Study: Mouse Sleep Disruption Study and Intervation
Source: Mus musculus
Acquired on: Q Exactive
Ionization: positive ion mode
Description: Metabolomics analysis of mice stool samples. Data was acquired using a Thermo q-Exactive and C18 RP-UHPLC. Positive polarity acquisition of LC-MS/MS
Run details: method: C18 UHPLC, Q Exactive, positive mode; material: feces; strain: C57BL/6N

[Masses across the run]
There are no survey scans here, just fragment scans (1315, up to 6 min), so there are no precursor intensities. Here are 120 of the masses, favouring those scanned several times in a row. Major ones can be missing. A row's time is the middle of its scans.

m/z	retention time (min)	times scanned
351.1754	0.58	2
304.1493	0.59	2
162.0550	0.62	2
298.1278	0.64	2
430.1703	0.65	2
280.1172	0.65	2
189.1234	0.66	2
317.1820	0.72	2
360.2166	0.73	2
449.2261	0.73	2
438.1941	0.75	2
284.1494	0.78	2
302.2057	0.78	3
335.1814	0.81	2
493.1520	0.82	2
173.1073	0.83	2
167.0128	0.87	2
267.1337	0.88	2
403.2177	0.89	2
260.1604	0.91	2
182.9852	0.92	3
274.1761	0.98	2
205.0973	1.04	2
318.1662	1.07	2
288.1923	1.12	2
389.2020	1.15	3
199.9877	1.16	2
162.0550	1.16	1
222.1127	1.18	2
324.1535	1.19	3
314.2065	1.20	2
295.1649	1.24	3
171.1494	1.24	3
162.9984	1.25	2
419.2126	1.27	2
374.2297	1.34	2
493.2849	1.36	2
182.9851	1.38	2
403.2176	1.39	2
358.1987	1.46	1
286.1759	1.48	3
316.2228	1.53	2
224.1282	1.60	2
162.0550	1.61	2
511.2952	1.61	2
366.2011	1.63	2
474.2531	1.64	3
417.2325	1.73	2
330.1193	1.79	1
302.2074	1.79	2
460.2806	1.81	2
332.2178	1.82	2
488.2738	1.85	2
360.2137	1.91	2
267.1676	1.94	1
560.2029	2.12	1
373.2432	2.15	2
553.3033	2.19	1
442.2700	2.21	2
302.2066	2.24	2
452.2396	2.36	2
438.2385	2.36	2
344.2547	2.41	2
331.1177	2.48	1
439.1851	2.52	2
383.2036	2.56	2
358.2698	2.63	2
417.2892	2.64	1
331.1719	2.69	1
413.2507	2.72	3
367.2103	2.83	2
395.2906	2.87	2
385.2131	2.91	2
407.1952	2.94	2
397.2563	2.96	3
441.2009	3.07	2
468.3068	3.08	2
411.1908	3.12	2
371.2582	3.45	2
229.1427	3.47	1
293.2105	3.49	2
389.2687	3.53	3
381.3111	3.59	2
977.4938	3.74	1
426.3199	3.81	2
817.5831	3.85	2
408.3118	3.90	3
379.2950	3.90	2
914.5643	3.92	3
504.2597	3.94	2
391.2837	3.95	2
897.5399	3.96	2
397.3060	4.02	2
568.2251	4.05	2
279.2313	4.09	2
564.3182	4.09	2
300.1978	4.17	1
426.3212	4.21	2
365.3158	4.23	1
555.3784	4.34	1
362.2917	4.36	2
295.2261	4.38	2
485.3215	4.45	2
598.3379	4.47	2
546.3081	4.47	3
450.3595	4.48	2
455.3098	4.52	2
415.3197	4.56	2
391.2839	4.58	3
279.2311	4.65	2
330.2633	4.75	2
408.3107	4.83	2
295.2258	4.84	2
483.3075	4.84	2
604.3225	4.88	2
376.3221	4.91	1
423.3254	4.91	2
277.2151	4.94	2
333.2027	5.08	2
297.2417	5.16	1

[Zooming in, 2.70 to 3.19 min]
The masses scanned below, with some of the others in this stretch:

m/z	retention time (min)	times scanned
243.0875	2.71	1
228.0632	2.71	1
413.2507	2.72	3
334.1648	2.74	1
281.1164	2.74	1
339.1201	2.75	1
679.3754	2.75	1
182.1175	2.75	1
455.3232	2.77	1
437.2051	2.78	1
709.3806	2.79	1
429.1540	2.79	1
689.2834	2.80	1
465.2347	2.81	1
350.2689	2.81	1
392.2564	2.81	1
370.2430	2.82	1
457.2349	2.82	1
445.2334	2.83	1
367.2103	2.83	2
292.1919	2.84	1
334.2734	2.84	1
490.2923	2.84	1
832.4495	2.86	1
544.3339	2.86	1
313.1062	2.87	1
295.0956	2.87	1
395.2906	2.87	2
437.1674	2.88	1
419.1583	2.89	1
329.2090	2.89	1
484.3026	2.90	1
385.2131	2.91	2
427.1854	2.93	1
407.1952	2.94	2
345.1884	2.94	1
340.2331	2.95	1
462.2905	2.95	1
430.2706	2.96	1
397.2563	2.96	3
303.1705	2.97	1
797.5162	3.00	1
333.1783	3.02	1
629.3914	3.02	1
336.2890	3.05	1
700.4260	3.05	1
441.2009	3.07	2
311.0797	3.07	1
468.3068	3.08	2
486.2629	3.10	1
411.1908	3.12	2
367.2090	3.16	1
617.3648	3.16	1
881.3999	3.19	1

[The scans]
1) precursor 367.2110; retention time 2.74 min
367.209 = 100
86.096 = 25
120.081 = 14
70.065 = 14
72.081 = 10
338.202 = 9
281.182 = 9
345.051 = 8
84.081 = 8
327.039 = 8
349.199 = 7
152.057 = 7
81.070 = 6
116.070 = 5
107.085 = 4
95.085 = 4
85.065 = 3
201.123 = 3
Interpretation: Precursor loses H2O to 349.199. Fragments with one fitting formula: 120.081 C8H10N+, 116.070 C5H10NO2+, 107.085 C8H11+, 95.085 C7H11+, 86.096 C5H12N+, 84.081 C5H10N+, 81.070 C6H9+, 72.081 C4H10N+, 70.065 C4H8N+. No formula scored well. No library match.

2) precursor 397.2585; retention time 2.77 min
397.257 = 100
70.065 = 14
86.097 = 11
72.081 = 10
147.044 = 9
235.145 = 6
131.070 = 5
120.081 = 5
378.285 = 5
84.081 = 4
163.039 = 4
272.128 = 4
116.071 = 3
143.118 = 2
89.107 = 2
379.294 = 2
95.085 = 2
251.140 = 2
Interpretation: Fragments with one fitting formula: 120.081 C8H10N+, 116.071 C5H10NO2+, 95.085 C7H11+, 89.107 C4H13N2+, 86.097 C5H12N+, 84.081 C5H10N+, 72.081 C4H10N+, 70.065 C4H8N+. No formula scored well. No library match.

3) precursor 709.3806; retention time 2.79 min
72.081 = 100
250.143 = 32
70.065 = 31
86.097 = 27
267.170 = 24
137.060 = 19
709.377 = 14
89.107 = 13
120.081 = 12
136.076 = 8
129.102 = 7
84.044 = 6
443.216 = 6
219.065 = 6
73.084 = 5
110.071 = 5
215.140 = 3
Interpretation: Fragments with one fitting formula: 120.081 C8H10N+, 89.107 C4H13N2+, 86.097 C5H12N+, 84.044 C4H6NO+, 72.081 C4H10N+, 70.065 C4H8N+. No formula scored well. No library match.

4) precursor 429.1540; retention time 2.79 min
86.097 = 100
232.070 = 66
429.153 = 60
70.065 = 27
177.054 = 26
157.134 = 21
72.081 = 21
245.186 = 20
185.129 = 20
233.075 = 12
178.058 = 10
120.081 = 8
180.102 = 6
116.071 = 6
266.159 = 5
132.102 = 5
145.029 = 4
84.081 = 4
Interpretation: Fragments with one fitting formula: 120.081 C8H10N+, 116.071 C5H10NO2+, 86.097 C5H12N+, 72.081 C4H10N+, 70.065 C4H8N+. No formula scored well. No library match.

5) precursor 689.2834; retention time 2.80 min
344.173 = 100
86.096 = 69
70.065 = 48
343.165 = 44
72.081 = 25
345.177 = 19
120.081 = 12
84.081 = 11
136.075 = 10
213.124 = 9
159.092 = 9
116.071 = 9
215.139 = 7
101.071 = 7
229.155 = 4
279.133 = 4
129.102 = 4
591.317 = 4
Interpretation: Fragments with one fitting formula: 159.092 C10H11N2+, 120.081 C8H10N+, 116.071 C5H10NO2+, 101.071 C4H9N2O+, 86.096 C5H12N+, 84.081 C5H10N+, 72.081 C4H10N+, 70.065 C4H8N+. No formula scored well. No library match.

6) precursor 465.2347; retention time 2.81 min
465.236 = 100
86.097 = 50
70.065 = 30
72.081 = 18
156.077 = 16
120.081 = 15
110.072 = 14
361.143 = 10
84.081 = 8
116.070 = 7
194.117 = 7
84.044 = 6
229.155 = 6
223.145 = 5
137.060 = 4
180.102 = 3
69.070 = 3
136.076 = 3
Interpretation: Best ion formula, uncertain: C25H34N2NaO5+. Another ion of the same compound would help confirm this.
Annotated peaks:
- m/z 465.236 C25H34N2NaO5+ precursor
- m/z 194.117 C11H16NO2+
- m/z 180.102 C10H14NO2+
- m/z 137.060 C8H9O2+
- m/z 136.076 C8H10NO+
- m/z 120.081 C8H10N+
- m/z 116.070 C5H10NO2+
- m/z 86.097 C5H12N+
- m/z 84.081 C5H10N+
- m/z 84.044 C4H6NO+
- m/z 72.081 C4H10N+
- m/z 70.065 C4H8N+
- m/z 69.070 C5H9+

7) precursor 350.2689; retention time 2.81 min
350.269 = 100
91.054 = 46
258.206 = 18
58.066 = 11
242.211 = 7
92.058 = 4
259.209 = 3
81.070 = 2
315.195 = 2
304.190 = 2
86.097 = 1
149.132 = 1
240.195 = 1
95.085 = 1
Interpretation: The ion is C21H36NO3+.
Annotated peaks:
- m/z 350.269 C21H36NO3+ precursor
- m/z 258.206 C14H28NO3+ (C7H8 lost)
- m/z 242.211 C14H28NO2+
- m/z 91.054 C7H7+
- m/z 81.070 C6H9+
- m/z 58.066 C3H8N+

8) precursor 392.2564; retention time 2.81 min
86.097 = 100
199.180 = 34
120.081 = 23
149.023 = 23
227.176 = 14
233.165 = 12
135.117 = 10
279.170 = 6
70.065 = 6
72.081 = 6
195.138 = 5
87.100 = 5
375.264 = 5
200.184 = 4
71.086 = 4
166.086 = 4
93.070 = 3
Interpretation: [M+H]+ of C21H33N3O4; a weak lead is Leu-Ile-Phe, CCC(C)C(NC(=O)C(N)CC(C)C)C(=O)NC(Cc1ccccc1)C(=O)O or something close to it. Likely class: Polypeptides.
Annotated peaks:
- m/z 279.170 C15H23N2O3+
- m/z 233.165 C14H21N2O+
- m/z 227.176 C12H23N2O2+
- m/z 199.180 C11H23N2O+
- m/z 195.138 C12H19O2+
- m/z 149.023 C8H5O3+
- m/z 135.117 C10H15+
- m/z 120.081 C8H10N+
- m/z 86.097 C5H12N+
- m/z 72.081 C4H10N+
- m/z 70.065 C4H8N+

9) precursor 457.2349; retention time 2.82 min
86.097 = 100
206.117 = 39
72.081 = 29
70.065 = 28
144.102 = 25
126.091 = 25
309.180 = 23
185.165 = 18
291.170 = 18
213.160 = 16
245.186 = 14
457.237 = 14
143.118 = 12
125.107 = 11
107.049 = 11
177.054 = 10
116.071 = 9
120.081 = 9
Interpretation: Fragments with one fitting formula: 125.107 C7H13N2+, 120.081 C8H10N+, 116.071 C5H10NO2+, 86.097 C5H12N+, 72.081 C4H10N+, 70.065 C4H8N+. No formula scored well. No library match.

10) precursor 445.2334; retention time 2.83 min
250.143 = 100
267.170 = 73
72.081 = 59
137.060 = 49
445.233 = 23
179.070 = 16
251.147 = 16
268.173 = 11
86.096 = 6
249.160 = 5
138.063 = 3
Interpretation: [M+H]+ of C24H32N2O6; best candidate, uncertain: JBIR-94, COc1cc(CCC(=O)NCCCCNC(=O)CCc2ccc(O)c(OC)c2)ccc1O. Likely class: Phenols.
Annotated peaks:
- m/z 445.233 C24H33N2O6+ precursor
- m/z 267.170 C14H23N2O3+
- m/z 250.143 C14H20NO3+
- m/z 249.160 C14H21N2O2+
- m/z 179.070 C10H11O3+
- m/z 137.060 C8H9O2+
- m/z 86.096 C5H12N+
- m/z 72.081 C4H10N+
Chance of each structure for C24H32N2O6 [M+H]+:
- JBIR-94, COc1cc(CCC(=O)NCCCCNC(=O)CCc2ccc(O)c(OC)c2)ccc1O: 0.70
- not listed: 0.30

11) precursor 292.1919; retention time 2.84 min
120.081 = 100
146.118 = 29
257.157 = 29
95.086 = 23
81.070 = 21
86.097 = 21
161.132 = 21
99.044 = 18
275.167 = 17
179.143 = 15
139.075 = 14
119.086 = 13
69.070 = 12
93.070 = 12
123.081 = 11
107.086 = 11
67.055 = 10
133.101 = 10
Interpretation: Best ion formula, uncertain: C17H26NO3+. This scan alone may not settle the call.
Annotated peaks:
- m/z 179.143 C12H19O+
- m/z 161.132 C12H17+
- m/z 146.118 C7H16NO2+
- m/z 139.075 C8H11O2+
- m/z 133.101 C10H13+
- m/z 123.081 C8H11O+
- m/z 120.081 C8H10N+
- m/z 119.086 C9H11+
- m/z 107.086 C8H11+
- m/z 99.044 C5H7O2+
- m/z 95.086 C7H11+
- m/z 93.070 C7H9+
- m/z 86.097 C5H12N+
- m/z 81.070 C6H9+
- m/z 69.070 C5H9+
- m/z 67.055 C5H7+

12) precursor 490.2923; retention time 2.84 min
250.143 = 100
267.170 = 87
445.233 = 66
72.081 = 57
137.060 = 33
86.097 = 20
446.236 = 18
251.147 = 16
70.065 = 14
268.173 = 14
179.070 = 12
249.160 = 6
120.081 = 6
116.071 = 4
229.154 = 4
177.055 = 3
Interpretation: Best ion formula, uncertain: C26H40N3O6+.
Annotated peaks:
- m/z 445.233 C24H33N2O6+ (C2H7N lost)
- m/z 267.170 C14H23N2O3+
- m/z 250.143 C14H20NO3+
- m/z 249.160 C14H21N2O2+
- m/z 179.070 C10H11O3+
- m/z 137.060 C8H9O2+
- m/z 120.081 C8H10N+
- m/z 86.097 C5H12N+
- m/z 72.081 C4H10N+
- m/z 70.065 C4H8N+

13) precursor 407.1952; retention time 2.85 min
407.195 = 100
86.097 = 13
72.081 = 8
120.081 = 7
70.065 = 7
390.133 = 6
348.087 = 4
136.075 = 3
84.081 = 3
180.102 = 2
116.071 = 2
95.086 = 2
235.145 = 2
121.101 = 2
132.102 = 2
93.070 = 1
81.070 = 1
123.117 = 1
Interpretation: Ion C22H28N2NaO4+, likely [M+Na]+ of C22H28N2O4; structure open. Another ion of the same compound would help confirm this.
Annotated peaks:
- m/z 407.195 C22H28N2NaO4+ precursor
- m/z 180.102 C10H14NO2+
- m/z 136.075 C8H10NO+
- m/z 132.102 C6H14NO2+
- m/z 123.117 C9H15+
- m/z 121.101 C9H13+
- m/z 120.081 C8H10N+
- m/z 116.071 C5H10NO2+
- m/z 95.086 C7H11+
- m/z 93.070 C7H9+
- m/z 86.097 C5H12N+
- m/z 84.081 C5H10N+
- m/z 81.070 C6H9+
- m/z 72.081 C4H10N+
- m/z 70.065 C4H8N+

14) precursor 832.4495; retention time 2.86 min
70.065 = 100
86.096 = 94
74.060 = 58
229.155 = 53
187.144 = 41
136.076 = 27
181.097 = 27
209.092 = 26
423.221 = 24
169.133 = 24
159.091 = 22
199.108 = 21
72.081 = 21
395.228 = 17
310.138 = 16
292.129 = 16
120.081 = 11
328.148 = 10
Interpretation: Fragments with one fitting formula: 159.091 C10H11N2+, 120.081 C8H10N+, 86.096 C5H12N+, 74.060 C3H8NO+, 72.081 C4H10N+, 70.065 C4H8N+. No formula scored well. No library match.

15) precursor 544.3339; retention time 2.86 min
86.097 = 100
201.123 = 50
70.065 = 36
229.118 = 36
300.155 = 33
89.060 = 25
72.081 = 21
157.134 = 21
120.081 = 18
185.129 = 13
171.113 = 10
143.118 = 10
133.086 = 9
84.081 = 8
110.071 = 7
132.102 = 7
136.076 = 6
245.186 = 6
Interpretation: Best ion formula, uncertain: C25H46N5O8+.
Annotated peaks:
- m/z 300.155 C13H22N3O5+
- m/z 245.186 C12H25N2O3+
- m/z 229.118 C10H17N2O4+
- m/z 201.123 C9H17N2O3+
- m/z 185.129 C9H17N2O2+
- m/z 171.113 C8H15N2O2+
- m/z 157.134 C8H17N2O+
- m/z 143.118 C7H15N2O+
- m/z 136.076 C8H10NO+
- m/z 133.086 C6H13O3+
- m/z 132.102 C6H14NO2+
- m/z 120.081 C8H10N+
- m/z 110.071 C5H8N3+
- m/z 89.060 C4H9O2+
- m/z 86.097 C5H12N+
- m/z 84.081 C5H10N+
- m/z 72.081 C4H10N+
- m/z 70.065 C4H8N+

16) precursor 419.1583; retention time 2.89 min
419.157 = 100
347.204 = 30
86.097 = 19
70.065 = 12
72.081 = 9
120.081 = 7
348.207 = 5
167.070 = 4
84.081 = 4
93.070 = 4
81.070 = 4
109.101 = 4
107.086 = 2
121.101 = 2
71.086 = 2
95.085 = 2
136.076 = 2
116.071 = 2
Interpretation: Best ion formula, uncertain: C24H23N2O5+. Another ion of the same compound would help confirm this.
Annotated peaks:
- m/z 419.157 C24H23N2O5+ precursor
- m/z 167.070 C9H11O3+
- m/z 136.076 C8H10NO+
- m/z 121.101 C9H13+
- m/z 120.081 C8H10N+
- m/z 116.071 C5H10NO2+
- m/z 109.101 C8H13+
- m/z 107.086 C8H11+
- m/z 95.085 C7H11+
- m/z 93.070 C7H9+
- m/z 86.097 C5H12N+
- m/z 84.081 C5H10N+
- m/z 81.070 C6H9+
- m/z 72.081 C4H10N+
- m/z 71.086 C5H11+
- m/z 70.065 C4H8N+

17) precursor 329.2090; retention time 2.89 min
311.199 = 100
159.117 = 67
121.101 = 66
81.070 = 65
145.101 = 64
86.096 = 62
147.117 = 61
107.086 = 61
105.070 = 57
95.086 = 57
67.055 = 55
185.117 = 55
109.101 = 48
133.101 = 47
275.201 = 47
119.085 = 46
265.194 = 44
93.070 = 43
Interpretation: Precursor loses H2O to 311.199, CH2O2 + H2O to 265.194. Fragments with one fitting formula: 159.117 C12H15+, 147.117 C11H15+, 145.101 C11H13+, 133.101 C10H13+, 121.101 C9H13+, 119.085 C9H11+, 109.101 C8H13+, 107.086 C8H11+, 105.070 C8H9+, 95.086 C7H11+, 93.070 C7H9+, 86.096 C5H12N+, 81.070 C6H9+, 67.055 C5H7+. No formula scored well. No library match.

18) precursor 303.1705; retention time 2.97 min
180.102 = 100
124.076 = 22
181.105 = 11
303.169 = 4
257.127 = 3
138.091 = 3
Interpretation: Best ion formula, uncertain: C17H23N2O3+.
Annotated peaks:
- m/z 303.169 C17H23N2O3+ precursor
- m/z 180.102 C10H14NO2+
- m/z 124.076 C7H10NO+

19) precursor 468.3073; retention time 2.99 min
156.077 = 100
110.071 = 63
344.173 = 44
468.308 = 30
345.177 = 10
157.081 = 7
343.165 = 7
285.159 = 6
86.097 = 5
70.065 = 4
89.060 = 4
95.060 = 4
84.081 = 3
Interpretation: Ion C24H42N3O6+, likely [M+H]+ of C24H41N3O6; structure open. Likely class: Carboxylic acids and derivatives. This scan alone may not settle the call.
Annotated peaks:
- m/z 468.308 C24H42N3O6+ precursor
- m/z 156.077 C6H10N3O2+
- m/z 110.071 C5H8N3+
- m/z 86.097 C5H12N+
- m/z 70.065 C4H8N+

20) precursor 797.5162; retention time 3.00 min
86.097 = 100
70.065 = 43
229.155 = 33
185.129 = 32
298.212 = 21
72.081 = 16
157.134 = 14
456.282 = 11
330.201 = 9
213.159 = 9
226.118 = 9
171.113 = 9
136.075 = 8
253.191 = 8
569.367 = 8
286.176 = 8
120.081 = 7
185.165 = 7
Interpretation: Ion C38H69N8O10+, likely [M+H]+ of C38H68N8O10; structure open.
Annotated peaks:
- m/z 298.212 C15H28N3O3+
- m/z 253.191 C14H25N2O2+
- m/z 229.155 C11H21N2O3+
- m/z 226.118 C10H16N3O3+
- m/z 213.159 C11H21N2O2+
- m/z 185.165 C10H21N2O+
- m/z 185.129 C9H17N2O2+
- m/z 171.113 C8H15N2O2+
- m/z 157.134 C8H17N2O+
- m/z 136.075 C8H10NO+
- m/z 120.081 C8H10N+
- m/z 86.097 C5H12N+
- m/z 72.081 C4H10N+
- m/z 70.065 C4H8N+

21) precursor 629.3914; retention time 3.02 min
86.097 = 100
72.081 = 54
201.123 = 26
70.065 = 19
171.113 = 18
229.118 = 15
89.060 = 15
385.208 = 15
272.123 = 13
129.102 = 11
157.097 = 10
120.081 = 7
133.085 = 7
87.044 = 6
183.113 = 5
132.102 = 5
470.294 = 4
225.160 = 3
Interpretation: Ion C29H53N6O9+, likely [M+H]+ of C29H52N6O9; structure open.
Annotated peaks:
- m/z 385.208 C17H29N4O6+
- m/z 272.123 C11H18N3O5+
- m/z 229.118 C10H17N2O4+
- m/z 201.123 C9H17N2O3+
- m/z 183.113 C9H15N2O2+
- m/z 171.113 C8H15N2O2+
- m/z 157.097 C7H13N2O2+
- m/z 133.085 C6H13O3+
- m/z 132.102 C6H14NO2+
- m/z 129.102 C6H13N2O+
- m/z 120.081 C8H10N+
- m/z 89.060 C4H9O2+
- m/z 87.044 C4H7O2+
- m/z 86.097 C5H12N+
- m/z 72.081 C4H10N+
- m/z 70.065 C4H8N+

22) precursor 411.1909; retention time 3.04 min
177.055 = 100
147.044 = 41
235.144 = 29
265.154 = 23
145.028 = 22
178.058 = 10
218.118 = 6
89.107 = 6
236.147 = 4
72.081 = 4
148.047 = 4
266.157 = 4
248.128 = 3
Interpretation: [M+H]+ of C23H26N2O5, probably COc1cc(C=CC(=O)NCCCCNC(=O)C=Cc2ccc(O)cc2)ccc1O. Likely class: Cinnamic acids and derivatives.
Annotated peaks:
- m/z 265.154 C14H21N2O3+
- m/z 235.144 C13H19N2O2+
- m/z 218.118 C13H16NO2+
- m/z 177.055 C10H9O3+ feruloyl acylium
- m/z 147.044 C9H7O2+ coumaroyl acylium
- m/z 145.028 C9H5O2+
- m/z 89.107 C4H13N2+
- m/z 72.081 C4H10N+
Chance of each structure for C23H26N2O5 [M+H]+:
- COc1cc(C=CC(=O)NCCCCNC(=O)C=Cc2ccc(O)cc2)ccc1O: 0.72
- Coumaroyl feruloylputrescine, COc1cc(C=CC(=O)N(CCCCN)C(=O)C=Cc2ccc(O)cc2)ccc1O: 0.04
- not listed: 0.24

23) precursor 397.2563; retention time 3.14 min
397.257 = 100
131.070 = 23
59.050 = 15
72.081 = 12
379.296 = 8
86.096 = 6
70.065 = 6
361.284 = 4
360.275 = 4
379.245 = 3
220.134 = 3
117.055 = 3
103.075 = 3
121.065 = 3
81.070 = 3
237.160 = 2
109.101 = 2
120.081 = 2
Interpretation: Precursor loses H2O to 379.245. Fragments with one fitting formula: 120.081 C8H10N+, 117.055 C5H9O3+, 109.101 C8H13+, 86.096 C5H12N+, 81.070 C6H9+, 72.081 C4H10N+, 70.065 C4H8N+, 59.050 C3H7O+. No formula scored well. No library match.

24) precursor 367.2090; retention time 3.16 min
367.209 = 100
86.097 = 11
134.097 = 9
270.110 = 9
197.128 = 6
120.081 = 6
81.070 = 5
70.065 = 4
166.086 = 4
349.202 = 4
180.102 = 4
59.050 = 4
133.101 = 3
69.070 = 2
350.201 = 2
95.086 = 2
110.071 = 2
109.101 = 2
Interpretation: Fragments with one fitting formula: 134.097 C9H12N+, 133.101 C10H13+, 120.081 C8H10N+, 109.101 C8H13+, 95.086 C7H11+, 86.097 C5H12N+, 81.070 C6H9+, 70.065 C4H8N+, 69.070 C5H9+, 59.050 C3H7O+. Candidate ion formulas, none certain: C15H31N2O8+, score 0.10. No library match.

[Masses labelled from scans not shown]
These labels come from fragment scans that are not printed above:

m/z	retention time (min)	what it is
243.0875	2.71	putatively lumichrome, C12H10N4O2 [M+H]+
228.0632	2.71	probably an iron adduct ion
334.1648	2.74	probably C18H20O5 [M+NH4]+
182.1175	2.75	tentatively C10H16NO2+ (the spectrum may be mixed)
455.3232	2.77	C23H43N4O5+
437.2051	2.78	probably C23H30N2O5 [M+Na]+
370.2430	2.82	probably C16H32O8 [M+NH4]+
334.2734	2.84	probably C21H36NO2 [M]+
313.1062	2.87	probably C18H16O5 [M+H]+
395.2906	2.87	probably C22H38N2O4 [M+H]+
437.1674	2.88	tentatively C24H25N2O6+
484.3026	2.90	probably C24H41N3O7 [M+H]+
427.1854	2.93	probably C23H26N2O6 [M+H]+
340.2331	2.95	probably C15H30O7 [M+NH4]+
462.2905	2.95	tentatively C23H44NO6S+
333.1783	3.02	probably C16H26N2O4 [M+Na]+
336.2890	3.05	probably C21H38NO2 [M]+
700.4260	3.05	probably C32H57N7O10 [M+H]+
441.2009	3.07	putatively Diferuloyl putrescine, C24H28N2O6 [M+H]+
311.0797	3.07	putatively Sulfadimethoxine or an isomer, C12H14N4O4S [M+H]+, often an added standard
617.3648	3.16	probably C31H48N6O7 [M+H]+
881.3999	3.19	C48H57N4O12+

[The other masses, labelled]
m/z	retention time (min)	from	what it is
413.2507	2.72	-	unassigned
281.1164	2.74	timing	probably [M+H-2H2O]+ of the molecule that gives 334.1648 (C18H20O5)
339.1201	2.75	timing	probably [M+Na]+ of the molecule that gives 334.1648 (C18H20O5)
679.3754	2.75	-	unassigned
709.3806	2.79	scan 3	unassigned
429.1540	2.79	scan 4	unassigned
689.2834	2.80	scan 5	unassigned
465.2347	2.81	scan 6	tentatively C25H34N2NaO5+
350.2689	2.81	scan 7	C21H36NO3+
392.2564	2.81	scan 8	tentatively Leu-Ile-Phe or an isomer, C21H33N3O4 [M+H]+
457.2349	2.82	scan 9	unassigned
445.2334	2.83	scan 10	tentatively JBIR-94, C24H32N2O6 [M+H]+
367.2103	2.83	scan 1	unassigned
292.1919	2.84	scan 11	tentatively C17H26NO3+
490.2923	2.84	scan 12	tentatively C26H40N3O6+
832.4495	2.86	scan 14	unassigned
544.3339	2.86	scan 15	tentatively C25H46N5O8+
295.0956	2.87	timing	probably [M+H-H2O]+ of the molecule that gives 313.1062 (C18H16O5)
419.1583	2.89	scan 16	tentatively C24H23N2O5+
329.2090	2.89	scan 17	unassigned
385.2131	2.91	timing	probably [M+H]+ of the molecule that gives 407.1952 (C22H28N2O4)
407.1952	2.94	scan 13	probably C22H28N2O4 [M+Na]+
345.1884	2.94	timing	probably [M+Na]+ of the molecule that gives 340.2331 (C15H30O7)
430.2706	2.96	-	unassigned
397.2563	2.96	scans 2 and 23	unassigned
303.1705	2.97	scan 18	tentatively C17H23N2O3+
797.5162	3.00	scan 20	probably C38H68N8O10 [M+H]+
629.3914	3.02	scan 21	probably C29H52N6O9 [M+H]+
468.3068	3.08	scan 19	probably C24H41N3O6 [M+H]+
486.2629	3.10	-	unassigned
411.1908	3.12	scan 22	likely COc1cc(C=CC(=O)NCCCCNC(=O)C=Cc2ccc(O)cc2)ccc1O, C23H26N2O5 [M+H]+
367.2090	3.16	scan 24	unassigned

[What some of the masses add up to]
- At 2.74 min, 3 masses probably come from one molecule, C18H20O5: 334.1648 [M+NH4]+, 339.1201 [M+Na]+ and 281.1164 [M+H-2H2O]+.
- At 2.87 min, 2 masses probably come from one molecule, C18H16O5: 313.1062 [M+H]+ and 295.0956 [M+H-H2O]+.
- At 2.94 min, 2 masses probably come from one molecule, C22H28N2O4: 407.1952 [M+Na]+ and 385.2131 [M+H]+.
- At 2.95 min, 2 masses probably come from one molecule, C15H30O7: 340.2331 [M+NH4]+ and 345.1884 [M+Na]+.